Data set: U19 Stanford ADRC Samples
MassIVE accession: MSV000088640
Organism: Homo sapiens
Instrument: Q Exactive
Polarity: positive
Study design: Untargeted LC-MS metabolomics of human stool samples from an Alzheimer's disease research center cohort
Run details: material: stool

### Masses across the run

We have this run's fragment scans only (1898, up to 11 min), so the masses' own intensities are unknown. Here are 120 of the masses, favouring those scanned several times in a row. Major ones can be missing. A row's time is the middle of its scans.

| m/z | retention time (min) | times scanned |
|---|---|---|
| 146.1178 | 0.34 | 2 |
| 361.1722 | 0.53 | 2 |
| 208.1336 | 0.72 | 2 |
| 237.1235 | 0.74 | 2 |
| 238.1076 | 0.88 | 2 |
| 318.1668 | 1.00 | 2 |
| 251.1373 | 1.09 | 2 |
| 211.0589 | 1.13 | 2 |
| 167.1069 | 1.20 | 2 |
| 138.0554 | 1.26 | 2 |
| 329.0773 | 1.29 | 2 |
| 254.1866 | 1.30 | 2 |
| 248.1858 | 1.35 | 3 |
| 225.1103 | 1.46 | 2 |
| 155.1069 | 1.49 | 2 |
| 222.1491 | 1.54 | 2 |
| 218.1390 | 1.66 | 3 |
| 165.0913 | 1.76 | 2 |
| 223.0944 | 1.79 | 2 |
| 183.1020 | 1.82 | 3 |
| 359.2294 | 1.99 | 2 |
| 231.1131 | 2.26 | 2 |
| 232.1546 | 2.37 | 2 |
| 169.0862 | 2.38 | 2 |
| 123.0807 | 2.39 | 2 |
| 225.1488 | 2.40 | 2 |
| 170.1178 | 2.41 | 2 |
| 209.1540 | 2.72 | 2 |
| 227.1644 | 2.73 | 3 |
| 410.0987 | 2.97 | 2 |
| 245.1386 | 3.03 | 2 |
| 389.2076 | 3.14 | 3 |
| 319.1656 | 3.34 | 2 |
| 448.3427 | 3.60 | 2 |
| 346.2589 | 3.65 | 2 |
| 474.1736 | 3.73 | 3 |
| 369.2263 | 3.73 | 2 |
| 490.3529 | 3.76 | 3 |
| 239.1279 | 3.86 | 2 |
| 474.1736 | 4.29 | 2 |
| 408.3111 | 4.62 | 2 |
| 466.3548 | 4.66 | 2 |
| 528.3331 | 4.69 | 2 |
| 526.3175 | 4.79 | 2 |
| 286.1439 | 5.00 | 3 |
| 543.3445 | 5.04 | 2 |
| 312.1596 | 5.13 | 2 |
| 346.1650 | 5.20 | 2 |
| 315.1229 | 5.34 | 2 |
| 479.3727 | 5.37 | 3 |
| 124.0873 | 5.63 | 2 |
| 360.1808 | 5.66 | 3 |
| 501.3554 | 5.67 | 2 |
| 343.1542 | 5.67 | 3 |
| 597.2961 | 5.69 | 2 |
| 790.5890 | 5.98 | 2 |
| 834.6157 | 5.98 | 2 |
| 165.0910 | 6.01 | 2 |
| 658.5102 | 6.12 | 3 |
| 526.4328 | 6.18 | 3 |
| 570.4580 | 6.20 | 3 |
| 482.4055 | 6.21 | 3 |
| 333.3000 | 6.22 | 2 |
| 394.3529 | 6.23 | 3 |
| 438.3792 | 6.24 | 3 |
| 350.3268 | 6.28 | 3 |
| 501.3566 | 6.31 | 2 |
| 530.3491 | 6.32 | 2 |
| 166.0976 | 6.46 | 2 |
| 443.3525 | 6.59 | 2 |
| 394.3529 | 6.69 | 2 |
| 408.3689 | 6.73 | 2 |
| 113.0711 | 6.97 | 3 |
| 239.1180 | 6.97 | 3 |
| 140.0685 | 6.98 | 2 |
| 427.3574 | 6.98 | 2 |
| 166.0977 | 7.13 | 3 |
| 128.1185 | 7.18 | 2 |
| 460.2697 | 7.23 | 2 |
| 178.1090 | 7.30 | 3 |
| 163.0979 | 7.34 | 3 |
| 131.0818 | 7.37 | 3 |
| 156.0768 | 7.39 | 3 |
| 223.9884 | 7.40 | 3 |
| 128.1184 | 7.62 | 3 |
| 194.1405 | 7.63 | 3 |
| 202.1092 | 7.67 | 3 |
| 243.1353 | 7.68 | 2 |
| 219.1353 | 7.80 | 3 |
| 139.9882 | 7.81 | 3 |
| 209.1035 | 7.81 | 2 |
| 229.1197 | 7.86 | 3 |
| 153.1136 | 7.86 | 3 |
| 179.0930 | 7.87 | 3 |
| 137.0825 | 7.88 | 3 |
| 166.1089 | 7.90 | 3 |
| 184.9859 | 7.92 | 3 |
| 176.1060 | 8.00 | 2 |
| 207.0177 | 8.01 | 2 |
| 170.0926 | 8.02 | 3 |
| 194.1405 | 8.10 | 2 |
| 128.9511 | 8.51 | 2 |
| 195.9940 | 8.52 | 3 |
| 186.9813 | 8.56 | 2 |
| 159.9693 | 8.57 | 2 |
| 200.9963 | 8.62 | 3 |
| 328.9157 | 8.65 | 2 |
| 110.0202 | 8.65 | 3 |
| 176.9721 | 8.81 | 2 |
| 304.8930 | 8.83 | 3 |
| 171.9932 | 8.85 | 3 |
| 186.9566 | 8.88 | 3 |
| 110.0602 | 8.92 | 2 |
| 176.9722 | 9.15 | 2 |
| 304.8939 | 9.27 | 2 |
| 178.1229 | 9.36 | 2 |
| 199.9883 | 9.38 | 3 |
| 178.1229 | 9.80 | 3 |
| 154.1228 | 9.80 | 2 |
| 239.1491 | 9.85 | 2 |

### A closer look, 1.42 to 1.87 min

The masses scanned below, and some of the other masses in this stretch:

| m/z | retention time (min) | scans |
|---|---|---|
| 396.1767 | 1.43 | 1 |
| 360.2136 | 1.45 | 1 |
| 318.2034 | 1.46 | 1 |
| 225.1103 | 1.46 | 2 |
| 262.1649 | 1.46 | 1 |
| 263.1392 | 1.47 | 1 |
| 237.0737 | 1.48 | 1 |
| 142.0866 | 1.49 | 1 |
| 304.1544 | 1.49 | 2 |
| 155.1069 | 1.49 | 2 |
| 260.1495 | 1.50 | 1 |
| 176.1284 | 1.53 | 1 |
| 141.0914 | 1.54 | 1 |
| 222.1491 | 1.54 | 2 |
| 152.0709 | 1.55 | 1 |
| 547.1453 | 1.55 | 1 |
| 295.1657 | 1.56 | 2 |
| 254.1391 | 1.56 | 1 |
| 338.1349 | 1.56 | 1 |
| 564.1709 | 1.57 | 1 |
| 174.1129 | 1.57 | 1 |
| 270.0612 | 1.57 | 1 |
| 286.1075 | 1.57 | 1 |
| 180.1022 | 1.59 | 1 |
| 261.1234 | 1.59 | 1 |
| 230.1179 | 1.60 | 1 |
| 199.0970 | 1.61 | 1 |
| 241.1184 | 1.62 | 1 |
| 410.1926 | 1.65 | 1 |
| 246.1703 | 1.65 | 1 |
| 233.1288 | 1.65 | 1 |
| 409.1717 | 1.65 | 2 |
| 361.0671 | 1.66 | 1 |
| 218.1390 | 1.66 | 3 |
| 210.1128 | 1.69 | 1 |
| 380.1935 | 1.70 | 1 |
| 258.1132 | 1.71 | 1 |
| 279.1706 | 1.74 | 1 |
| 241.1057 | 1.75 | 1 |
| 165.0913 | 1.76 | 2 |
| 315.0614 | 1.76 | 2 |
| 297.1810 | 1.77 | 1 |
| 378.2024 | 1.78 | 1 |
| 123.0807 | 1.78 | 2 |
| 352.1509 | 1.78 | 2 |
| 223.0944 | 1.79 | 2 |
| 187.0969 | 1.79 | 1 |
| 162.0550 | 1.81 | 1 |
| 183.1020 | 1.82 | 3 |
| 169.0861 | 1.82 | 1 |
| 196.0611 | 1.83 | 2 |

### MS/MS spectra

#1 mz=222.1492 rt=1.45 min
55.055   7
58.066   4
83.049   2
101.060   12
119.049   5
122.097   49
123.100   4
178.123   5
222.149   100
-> The ion is C13H20NO2+. Estimated probability 0.93.
Fragment ions:
- m/z 55.055 C4H7+
- m/z 58.066 C3H8N+
- m/z 83.049 C5H7O+
- m/z 101.060 C5H9O2+
- m/z 119.049 C8H7O+
- m/z 122.097 C8H12N+
- m/z 178.123 C11H16NO+
- m/z 222.149 C13H20NO2+ precursor

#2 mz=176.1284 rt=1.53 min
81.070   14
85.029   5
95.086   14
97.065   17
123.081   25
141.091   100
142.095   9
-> Likely formula C8H14O3 ([M+NH4]+, ion C8H18NO3+). Estimated probability 0.92.
Fragment ions:
- m/z 81.070 C6H9+
- m/z 85.029 C4H5O2+
- m/z 95.086 C7H11+
- m/z 97.065 C6H9O+
- m/z 123.081 C8H11O+
- m/z 141.091 C8H13O2+

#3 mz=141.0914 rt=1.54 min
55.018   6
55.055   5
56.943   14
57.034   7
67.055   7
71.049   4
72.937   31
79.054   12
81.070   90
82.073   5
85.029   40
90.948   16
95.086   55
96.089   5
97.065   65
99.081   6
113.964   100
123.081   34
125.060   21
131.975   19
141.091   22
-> Elutes with scan 2, and together they fit one molecule, C8H14O3, as [M+NH4]+ there and [M+H-H2O]+ here. So this ion is probably C8H13O2+.
Fragment ions:
- m/z 55.018 C3H3O+
- m/z 55.055 C4H7+
- m/z 57.034 C3H5O+
- m/z 67.055 C5H7+
- m/z 71.049 C4H7O+
- m/z 79.054 C6H7+
- m/z 81.070 C6H9+
- m/z 85.029 C4H5O2+
- m/z 95.086 C7H11+
- m/z 97.065 C6H9O+
- m/z 99.081 C6H11O+
- m/z 123.081 C8H11O+
- m/z 125.060 C7H9O2+
- m/z 141.091 C8H13O2+ precursor

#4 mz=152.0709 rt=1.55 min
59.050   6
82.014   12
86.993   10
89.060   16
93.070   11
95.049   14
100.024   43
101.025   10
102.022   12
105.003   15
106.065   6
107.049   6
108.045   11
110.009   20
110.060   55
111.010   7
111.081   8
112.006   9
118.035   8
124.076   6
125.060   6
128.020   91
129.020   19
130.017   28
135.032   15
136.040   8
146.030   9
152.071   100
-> The ion is C8H10NO2+. Much of the strong signal is not assigned to this ion.

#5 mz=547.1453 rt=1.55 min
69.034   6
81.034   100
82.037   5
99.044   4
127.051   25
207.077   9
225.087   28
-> Best ion formula, uncertain: C20H28N4O12P+. This ion alone may not settle the call. Estimated probability 0.68.
Fragment ions:
- m/z 69.034 C4H5O+
- m/z 81.034 C5H5O+
- m/z 99.044 C5H7O2+
- m/z 127.051 C5H7N2O2+
- m/z 207.077 C10H11N2O3+
- m/z 225.087 C10H13N2O4+

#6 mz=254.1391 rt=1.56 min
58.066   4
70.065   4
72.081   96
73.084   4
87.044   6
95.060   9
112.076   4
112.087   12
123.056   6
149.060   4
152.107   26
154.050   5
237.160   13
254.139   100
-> The ion is C13H20NO4+. Estimated probability 0.90.
Ranked candidates for C13H19NO4 [M+H]+:
- 4-[2-(dimethylamino)ethoxy]-3,5-dimethoxybenzaldehyde, COc1cc(C=O)cc(OC)c1OCCN(C)C, p=10%
- none of these, p=90%
Fragment ions:
- m/z 58.066 C3H8N+
- m/z 70.065 C4H8N+
- m/z 72.081 C4H10N+
- m/z 87.044 C4H7O2+
- m/z 112.076 C6H10NO+
- m/z 149.060 C9H9O2+
- m/z 152.107 C9H14NO+
- m/z 154.050 C7H8NO3+
- m/z 254.139 C13H20NO4+ precursor

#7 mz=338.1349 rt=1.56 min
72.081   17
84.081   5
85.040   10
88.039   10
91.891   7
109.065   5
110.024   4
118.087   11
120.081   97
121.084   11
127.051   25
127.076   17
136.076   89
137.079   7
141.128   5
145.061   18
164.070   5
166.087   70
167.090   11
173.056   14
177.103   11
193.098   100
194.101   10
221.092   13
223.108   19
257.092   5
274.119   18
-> Tentatively Asp-Gly-Phe, NC(CC(=O)O)C(=O)NCC(=O)NC(Cc1ccccc1)C(=O)O or a related isomer (C15H19N3O6, [M+H]+). Estimated probability 0.69.
Fragment ions:
- m/z 72.081 C4H10N+
- m/z 84.081 C5H10N+
- m/z 85.040 C3H5N2O+
- m/z 88.039 C3H6NO2+
- m/z 109.065 C7H9O+
- m/z 110.024 C5H4NO2+
- m/z 118.087 C5H12NO2+
- m/z 120.081 C8H10N+
- m/z 127.051 C5H7N2O2+
- m/z 127.076 C7H11O2+
- m/z 136.076 C8H10NO+
- m/z 141.128 C9H17O+
- m/z 145.061 C5H9N2O3+
- m/z 164.070 C9H10NO2+
- m/z 166.087 C9H12NO2+
- m/z 173.056 C6H9N2O4+
- m/z 177.103 C10H13N2O+
- m/z 193.098 C10H13N2O2+
- m/z 221.092 C11H13N2O3+
- m/z 223.108 C11H15N2O3+
- m/z 257.092 C14H13N2O3+
- m/z 274.119 C14H16N3O3+

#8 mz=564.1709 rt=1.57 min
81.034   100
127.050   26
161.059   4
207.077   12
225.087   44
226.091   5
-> Tentatively Cc1cn(C2CC(O)C(COP(=O)(O)OC3CC(n4cc(C)c(=O)[nH]c4=O)OC3CO)O2)c(=O)[nH]c1=O or a related isomer (C20H27N4O12P, [M+NH4]+). Estimated probability 0.52.
Ranked candidates for C20H27N4O12P [M+NH4]+:
- Cc1cn(C2CC(O)C(COP(=O)(O)OC3CC(n4cc(C)c(=O)[nH]c4=O)OC3CO)O2)c(=O)[nH]c1=O, p=39%
- Cc1cn(C2CC(OP(=O)(O)OC3CC(n4cc(C)c(=O)[nH]c4=O)OC3CO)C(CO)O2)c(=O)[nH]c1=O, p=25%
- none of these, p=36%
Fragment ions:
- m/z 81.034 C5H5O+
- m/z 127.050 C5H7N2O2+
- m/z 207.077 C10H11N2O3+
- m/z 225.087 C10H13N2O4+

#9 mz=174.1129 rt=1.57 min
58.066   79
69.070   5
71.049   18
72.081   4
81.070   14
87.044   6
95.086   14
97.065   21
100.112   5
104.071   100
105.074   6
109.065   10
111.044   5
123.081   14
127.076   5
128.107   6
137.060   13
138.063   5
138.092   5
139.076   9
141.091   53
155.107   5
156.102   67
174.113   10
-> Likely formula C8H15NO3 ([M+H]+, ion C8H16NO3+). Estimated probability 0.84.
Fragment ions:
- m/z 58.066 C3H8N+
- m/z 69.070 C5H9+
- m/z 71.049 C4H7O+
- m/z 72.081 C4H10N+
- m/z 81.070 C6H9+
- m/z 87.044 C4H7O2+
- m/z 95.086 C7H11+
- m/z 97.065 C6H9O+
- m/z 100.112 C6H14N+
- m/z 104.071 C4H10NO2+
- m/z 109.065 C7H9O+
- m/z 111.044 C6H7O2+
- m/z 127.076 C7H11O2+
- m/z 128.107 C7H14NO+
- m/z 138.092 C8H12NO+
- m/z 139.076 C8H11O2+
- m/z 156.102 C8H14NO2+
- m/z 174.113 C8H16NO3+ precursor

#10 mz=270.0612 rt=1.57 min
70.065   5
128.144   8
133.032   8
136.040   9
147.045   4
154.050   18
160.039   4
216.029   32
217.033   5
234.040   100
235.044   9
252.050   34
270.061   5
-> Likely formula C11H11NO7 ([M+H]+, ion C11H12NO7+). Estimated probability 0.99.
Fragment ions:
- m/z 70.065 C4H8N+
- m/z 136.040 C7H6NO2+
- m/z 147.045 C9H7O2+
- m/z 154.050 C7H8NO3+
- m/z 160.039 C9H6NO2+
- m/z 216.029 C11H6NO4+
- m/z 234.040 C11H8NO5+
- m/z 252.050 C11H10NO6+
- m/z 270.061 C11H12NO7+ precursor

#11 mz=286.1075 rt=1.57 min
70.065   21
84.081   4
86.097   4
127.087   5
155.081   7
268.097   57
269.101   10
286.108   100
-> Likely formula C16H15NO4 ([M+H]+, ion C16H16NO4+). Estimated probability 0.86.
Ranked candidates for C16H15NO4 [M+H]+:
- Coumarin 343, O=C(O)c1cc2cc3c4c(c2oc1=O)CCCN4CCC3, p=47%
- OC1c2cc3c(cc2C24C=CC5CC2N1CC4O5)OCO3, p=5%
- none of these, p=48%
Fragment ions:
- m/z 70.065 C4H8N+
- m/z 84.081 C5H10N+
- m/z 268.097 C16H14NO3+
- m/z 286.108 C16H16NO4+ precursor

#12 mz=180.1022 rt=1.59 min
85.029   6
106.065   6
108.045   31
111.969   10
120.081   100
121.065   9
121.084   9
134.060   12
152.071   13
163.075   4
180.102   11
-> Methyl l-phenylalaninate, COC(=O)C(N)Cc1ccccc1; C10H13NO2, [M+H]+. No standard was run. Estimated probability 0.90.
Ranked candidates for C10H13NO2 [M+H]+:
- Methyl l-phenylalaninate, COC(=O)C(N)Cc1ccccc1, p=90%
- none of these, p=10%
Fragment ions:
- m/z 85.029 C4H5O2+
- m/z 106.065 C7H8N+
- m/z 108.045 C6H6NO+
- m/z 120.081 C8H10N+ phenylalanine immonium
- m/z 121.065 C8H9O+
- m/z 134.060 C8H8NO+
- m/z 152.071 C8H10NO2+
- m/z 163.075 C10H11O2+
- m/z 180.102 C10H14NO2+ precursor

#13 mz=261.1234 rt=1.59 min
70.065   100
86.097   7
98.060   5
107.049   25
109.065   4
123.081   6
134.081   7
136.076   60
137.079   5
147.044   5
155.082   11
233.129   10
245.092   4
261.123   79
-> Level 3: C14H16N2O3 | [M+H]+ | cyclo(tyrosyl-prolyl) or isomer | O=C1C(Cc2ccc(O)cc2)N=C(O)C2CCCN12.
Fragment ions:
- m/z 70.065 C4H8N+
- m/z 98.060 C5H8NO+
- m/z 107.049 C7H7O+
- m/z 136.076 C8H10NO+
- m/z 147.044 C9H7O2+
- m/z 155.082 C7H11N2O2+
- m/z 233.129 C13H17N2O2+
- m/z 261.123 C14H17N2O3+ precursor

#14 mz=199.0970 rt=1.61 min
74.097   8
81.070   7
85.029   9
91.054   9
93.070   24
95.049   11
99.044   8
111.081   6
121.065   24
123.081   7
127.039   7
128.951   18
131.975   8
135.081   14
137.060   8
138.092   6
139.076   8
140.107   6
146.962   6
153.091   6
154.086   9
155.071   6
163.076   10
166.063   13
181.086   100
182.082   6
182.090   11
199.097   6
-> Likely formula C10H14O4 ([M+H]+, ion C10H15O4+). Estimated probability 0.91.
Fragment ions:
- m/z 81.070 C6H9+
- m/z 85.029 C4H5O2+
- m/z 91.054 C7H7+
- m/z 93.070 C7H9+
- m/z 95.049 C6H7O+
- m/z 99.044 C5H7O2+
- m/z 111.081 C7H11O+
- m/z 121.065 C8H9O+
- m/z 123.081 C8H11O+
- m/z 127.039 C6H7O3+
- m/z 135.081 C9H11O+
- m/z 137.060 C8H9O2+
- m/z 139.076 C8H11O2+
- m/z 153.091 C9H13O2+
- m/z 155.071 C8H11O3+
- m/z 163.076 C10H11O2+
- m/z 166.063 C9H10O3+•
- m/z 181.086 C10H13O3+
- m/z 199.097 C10H15O4+ precursor

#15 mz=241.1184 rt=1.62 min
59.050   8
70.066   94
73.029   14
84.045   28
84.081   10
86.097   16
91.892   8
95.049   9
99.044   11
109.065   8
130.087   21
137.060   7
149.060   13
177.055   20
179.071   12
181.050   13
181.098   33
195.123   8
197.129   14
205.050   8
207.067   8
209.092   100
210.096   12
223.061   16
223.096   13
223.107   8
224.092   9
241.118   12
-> Likely formula C11H16N2O4 ([M+H]+, ion C11H17N2O4+). Estimated probability 0.93.
Fragment ions:
- m/z 59.050 C3H7O+
- m/z 70.066 C4H8N+
- m/z 73.029 C3H5O2+
- m/z 84.045 C4H6NO+
- m/z 84.081 C5H10N+
- m/z 86.097 C5H12N+
- m/z 95.049 C6H7O+
- m/z 99.044 C5H7O2+
- m/z 109.065 C7H9O+
- m/z 130.087 C6H12NO2+
- m/z 137.060 C8H9O2+
- m/z 149.060 C9H9O2+
- m/z 177.055 C10H9O3+
- m/z 179.071 C10H11O3+
- m/z 181.050 C9H9O4+
- m/z 181.098 C9H13N2O2+
- m/z 197.129 C10H17N2O2+
- m/z 209.092 C10H13N2O3+
- m/z 223.107 C11H15N2O3+
- m/z 224.092 C11H14NO4+
- m/z 241.118 C11H17N2O4+ precursor

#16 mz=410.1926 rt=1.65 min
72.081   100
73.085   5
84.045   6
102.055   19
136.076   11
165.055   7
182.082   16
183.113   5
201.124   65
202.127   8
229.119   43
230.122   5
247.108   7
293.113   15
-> Likely formula C19H27N3O7 ([M+H]+, ion C19H28N3O7+). Estimated probability 1.00. Class: Polypeptides.
Ranked candidates for C19H27N3O7 [M+H]+:
- Val-Glu-Tyr, CC(C)C(N)C(=O)NC(CCC(=O)O)C(=O)NC(Cc1ccc(O)cc1)C(=O)O, p=44%
- Glu-Val-Tyr, CC(C)C(NC(=O)C(N)CCC(=O)O)C(=O)NC(Cc1ccc(O)cc1)C(=O)O, p=5%
- none of these, p=51%
Fragment ions:
- m/z 72.081 C4H10N+
- m/z 84.045 C4H6NO+
- m/z 102.055 C4H8NO2+
- m/z 136.076 C8H10NO+
- m/z 165.055 C9H9O3+
- m/z 182.082 C9H12NO3+
- m/z 183.113 C9H15N2O2+
- m/z 201.124 C9H17N2O3+
- m/z 229.119 C10H17N2O4+
- m/z 247.108 C13H15N2O3+
- m/z 293.113 C14H17N2O5+

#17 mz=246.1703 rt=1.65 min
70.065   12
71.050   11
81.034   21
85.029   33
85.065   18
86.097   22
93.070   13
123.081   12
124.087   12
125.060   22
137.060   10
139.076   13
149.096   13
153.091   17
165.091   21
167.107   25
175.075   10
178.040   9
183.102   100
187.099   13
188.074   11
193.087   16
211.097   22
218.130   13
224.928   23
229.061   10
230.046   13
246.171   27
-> The ion is C12H24NO4+. Estimated probability 0.97.
Fragment ions:
- m/z 70.065 C4H8N+
- m/z 71.050 C4H7O+
- m/z 81.034 C5H5O+
- m/z 85.029 C4H5O2+
- m/z 85.065 C5H9O+
- m/z 86.097 C5H12N+
- m/z 93.070 C7H9+
- m/z 123.081 C8H11O+
- m/z 125.060 C7H9O2+
- m/z 149.096 C10H13O+
- m/z 153.091 C9H13O2+
- m/z 165.091 C10H13O2+
- m/z 167.107 C10H15O2+
- m/z 183.102 C10H15O3+
- m/z 246.171 C12H24NO4+ precursor

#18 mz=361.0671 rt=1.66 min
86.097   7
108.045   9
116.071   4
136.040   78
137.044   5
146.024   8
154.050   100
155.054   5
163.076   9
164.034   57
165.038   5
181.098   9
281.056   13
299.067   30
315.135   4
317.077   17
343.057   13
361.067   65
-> Best formula C16H12N2O8 as [M+H]+; not identified further.
Fragment ions:
- m/z 108.045 C6H6NO+
- m/z 136.040 C7H6NO2+
- m/z 154.050 C7H8NO3+
- m/z 164.034 C8H6NO3+
- m/z 281.056 C15H9N2O4+
- m/z 299.067 C15H11N2O5+
- m/z 317.077 C15H13N2O6+
- m/z 343.057 C16H11N2O7+
- m/z 361.067 C16H13N2O8+ precursor

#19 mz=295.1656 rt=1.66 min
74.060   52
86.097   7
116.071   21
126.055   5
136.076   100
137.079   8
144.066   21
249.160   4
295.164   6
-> Formula C15H22N2O4, ion [M+H]+. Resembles H-Tyr-Leu-OH (CC(C)CC(NC(=O)C(N)Cc1ccc(O)cc1)C(=O)O) but not peak for peak; possibly an isomer. Could also be H-Tyr-Ile-OH (CCC(C)C(NC(=O)C(N)Cc1ccc(O)cc1)C(=O)O).
Fragment ions:
- m/z 86.097 C5H12N+
- m/z 136.076 C8H10NO+
- m/z 249.160 C14H21N2O2+
- m/z 295.164 C15H23N2O4+ precursor

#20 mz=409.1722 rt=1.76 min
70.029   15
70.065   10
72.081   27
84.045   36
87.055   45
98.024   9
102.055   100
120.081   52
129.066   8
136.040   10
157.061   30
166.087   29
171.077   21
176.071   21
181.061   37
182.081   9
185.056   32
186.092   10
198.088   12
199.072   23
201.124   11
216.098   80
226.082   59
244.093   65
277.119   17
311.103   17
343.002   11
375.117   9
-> Likely formula C18H24N4O7 ([M+H]+, ion C18H25N4O7+). Estimated probability 0.99.
Ranked candidates for C18H24N4O7 [M+H]+:
- Asn-Glu-Phe, NC(=O)CC(N)C(=O)NC(CCC(=O)O)C(=O)NC(Cc1ccccc1)C(=O)O, p=49%
- none of these, p=51%
Fragment ions:
- m/z 70.029 C3H4NO+
- m/z 70.065 C4H8N+
- m/z 72.081 C4H10N+
- m/z 84.045 C4H6NO+
- m/z 87.055 C3H7N2O+
- m/z 98.024 C4H4NO2+
- m/z 102.055 C4H8NO2+
- m/z 120.081 C8H10N+
- m/z 129.066 C5H9N2O2+
- m/z 136.040 C7H6NO2+
- m/z 157.061 C6H9N2O3+
- m/z 166.087 C9H12NO2+
- m/z 171.077 C7H11N2O3+
- m/z 176.071 C10H10NO2+
- m/z 181.061 C8H9N2O3+
- m/z 182.081 C9H12NO3+
- m/z 185.056 C7H9N2O4+
- m/z 186.092 C12H12NO+
- m/z 198.088 C8H12N3O3+
- m/z 199.072 C8H11N2O4+
- m/z 201.124 C9H17N2O3+
- m/z 216.098 C8H14N3O4+
- m/z 226.082 C9H12N3O4+
- m/z 244.093 C9H14N3O5+
- m/z 277.119 C14H17N2O4+
- m/z 311.103 C17H15N2O4+

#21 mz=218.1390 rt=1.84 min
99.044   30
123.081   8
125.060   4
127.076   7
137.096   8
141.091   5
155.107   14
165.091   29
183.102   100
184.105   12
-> Likely formula C10H16O4 ([M+NH4]+, ion C10H20NO4+). Estimated probability 0.99.
Ranked candidates for C10H16O4 [M+NH4]+:
- 6,9-dioxo-decanoic acid, CC(=O)CCC(=O)CCCCC(=O)O, p=18%
- none of these, p=82%
Fragment ions:
- m/z 99.044 C5H7O2+
- m/z 123.081 C8H11O+
- m/z 125.060 C7H9O2+
- m/z 127.076 C7H11O2+
- m/z 137.096 C9H13O+
- m/z 141.091 C8H13O2+
- m/z 155.107 C9H15O2+
- m/z 165.091 C10H13O2+
- m/z 183.102 C10H15O3+

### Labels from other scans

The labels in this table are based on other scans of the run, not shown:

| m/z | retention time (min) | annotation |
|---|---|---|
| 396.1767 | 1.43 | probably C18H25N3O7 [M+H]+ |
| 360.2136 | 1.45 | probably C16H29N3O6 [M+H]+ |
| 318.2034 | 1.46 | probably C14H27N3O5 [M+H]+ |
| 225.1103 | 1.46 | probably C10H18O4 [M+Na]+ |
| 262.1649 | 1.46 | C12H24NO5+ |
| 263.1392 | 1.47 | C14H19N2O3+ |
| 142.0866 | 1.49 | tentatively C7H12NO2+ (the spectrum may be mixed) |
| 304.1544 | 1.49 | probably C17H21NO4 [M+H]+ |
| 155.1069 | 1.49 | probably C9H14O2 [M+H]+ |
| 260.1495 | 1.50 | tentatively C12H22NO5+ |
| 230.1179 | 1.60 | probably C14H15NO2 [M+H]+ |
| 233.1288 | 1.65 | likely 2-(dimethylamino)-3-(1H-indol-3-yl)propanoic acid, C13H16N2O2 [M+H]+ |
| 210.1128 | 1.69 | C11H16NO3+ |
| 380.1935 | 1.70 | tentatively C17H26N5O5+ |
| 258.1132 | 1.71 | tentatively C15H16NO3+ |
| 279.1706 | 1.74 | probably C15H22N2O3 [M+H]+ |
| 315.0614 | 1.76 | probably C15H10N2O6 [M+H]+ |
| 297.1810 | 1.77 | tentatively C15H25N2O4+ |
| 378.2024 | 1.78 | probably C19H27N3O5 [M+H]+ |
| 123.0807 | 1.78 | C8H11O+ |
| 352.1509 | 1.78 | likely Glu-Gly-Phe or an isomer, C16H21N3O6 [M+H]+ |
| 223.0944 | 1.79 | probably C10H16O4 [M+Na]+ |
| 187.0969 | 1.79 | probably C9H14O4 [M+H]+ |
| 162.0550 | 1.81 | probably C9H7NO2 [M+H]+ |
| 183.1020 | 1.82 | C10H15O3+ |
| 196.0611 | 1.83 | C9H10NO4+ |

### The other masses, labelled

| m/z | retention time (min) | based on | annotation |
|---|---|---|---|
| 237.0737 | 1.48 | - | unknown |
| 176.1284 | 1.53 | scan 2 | probably C8H14O3 [M+NH4]+ |
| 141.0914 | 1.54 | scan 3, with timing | probably [M+H-H2O]+ of the molecule that gives 176.1284 (C8H14O3) |
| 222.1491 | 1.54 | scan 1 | C13H20NO2+ |
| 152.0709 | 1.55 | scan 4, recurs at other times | probably C8H10NO2+ (the spectrum may be mixed) (perhaps background, or a peak's tail) |
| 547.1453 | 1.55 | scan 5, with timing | probably [M+H]+ of the molecule that gives 564.1709 (C20H27N4O12P) |
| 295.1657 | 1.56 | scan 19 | tentatively H-Tyr-Leu-OH or an isomer, C15H22N2O4 [M+H]+ |
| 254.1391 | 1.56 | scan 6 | C13H20NO4+ |
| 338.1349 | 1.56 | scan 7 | tentatively Asp-Gly-Phe or an isomer, C15H19N3O6 [M+H]+ |
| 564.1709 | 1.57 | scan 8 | tentatively Cc1cn(C2CC(O)C(COP(=O)(O)OC3CC(n4cc(C)c(=O)[nH]c4=O)OC3CO)O2)c(=O)[nH]c1=O or an isomer, C20H27N4O12P [M+NH4]+ |
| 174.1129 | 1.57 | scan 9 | probably C8H15NO3 [M+H]+ |
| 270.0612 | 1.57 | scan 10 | probably C11H11NO7 [M+H]+ |
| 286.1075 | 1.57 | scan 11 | probably C16H15NO4 [M+H]+ |
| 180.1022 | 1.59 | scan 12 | Methyl l-phenylalaninate, C10H13NO2 [M+H]+ |
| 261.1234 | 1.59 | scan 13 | tentatively cyclo(tyrosyl-prolyl) or an isomer, C14H16N2O3 [M+H]+ |
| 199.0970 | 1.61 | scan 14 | probably C10H14O4 [M+H]+ |
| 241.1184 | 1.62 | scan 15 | probably C11H16N2O4 [M+H]+ |
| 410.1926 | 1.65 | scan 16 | probably C19H27N3O7 [M+H]+ |
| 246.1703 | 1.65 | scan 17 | C12H24NO4+ |
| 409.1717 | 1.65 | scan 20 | probably C18H24N4O7 [M+H]+ |
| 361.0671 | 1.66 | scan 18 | probably C16H12N2O8 [M+H]+ |
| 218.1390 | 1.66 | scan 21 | probably C10H16O4 [M+NH4]+ |
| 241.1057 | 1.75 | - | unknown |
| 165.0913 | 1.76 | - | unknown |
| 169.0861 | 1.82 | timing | probably [M+H-H2O]+ of the molecule that gives 187.0969 (C9H14O4) |

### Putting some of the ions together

- At 1.53 min, 2 masses probably come from one molecule, C8H14O3: 176.1284 [M+NH4]+ and 141.0914 [M+H-H2O]+.
- At 1.57 min, 2 masses probably come from one molecule, tentatively Cc1cn(C2CC(O)C(COP(=O)(O)OC3CC(n4cc(C)c(=O)[nH]c4=O)OC3CO)O2)c(=O)[nH]c1=O or an isomer (C20H27N4O12P): 564.1709 [M+NH4]+ and 547.1453 [M+H]+.
- At 1.79 min, 2 masses probably come from one molecule, C9H14O4: 187.0969 [M+H]+ and 169.0861 [M+H-H2O]+.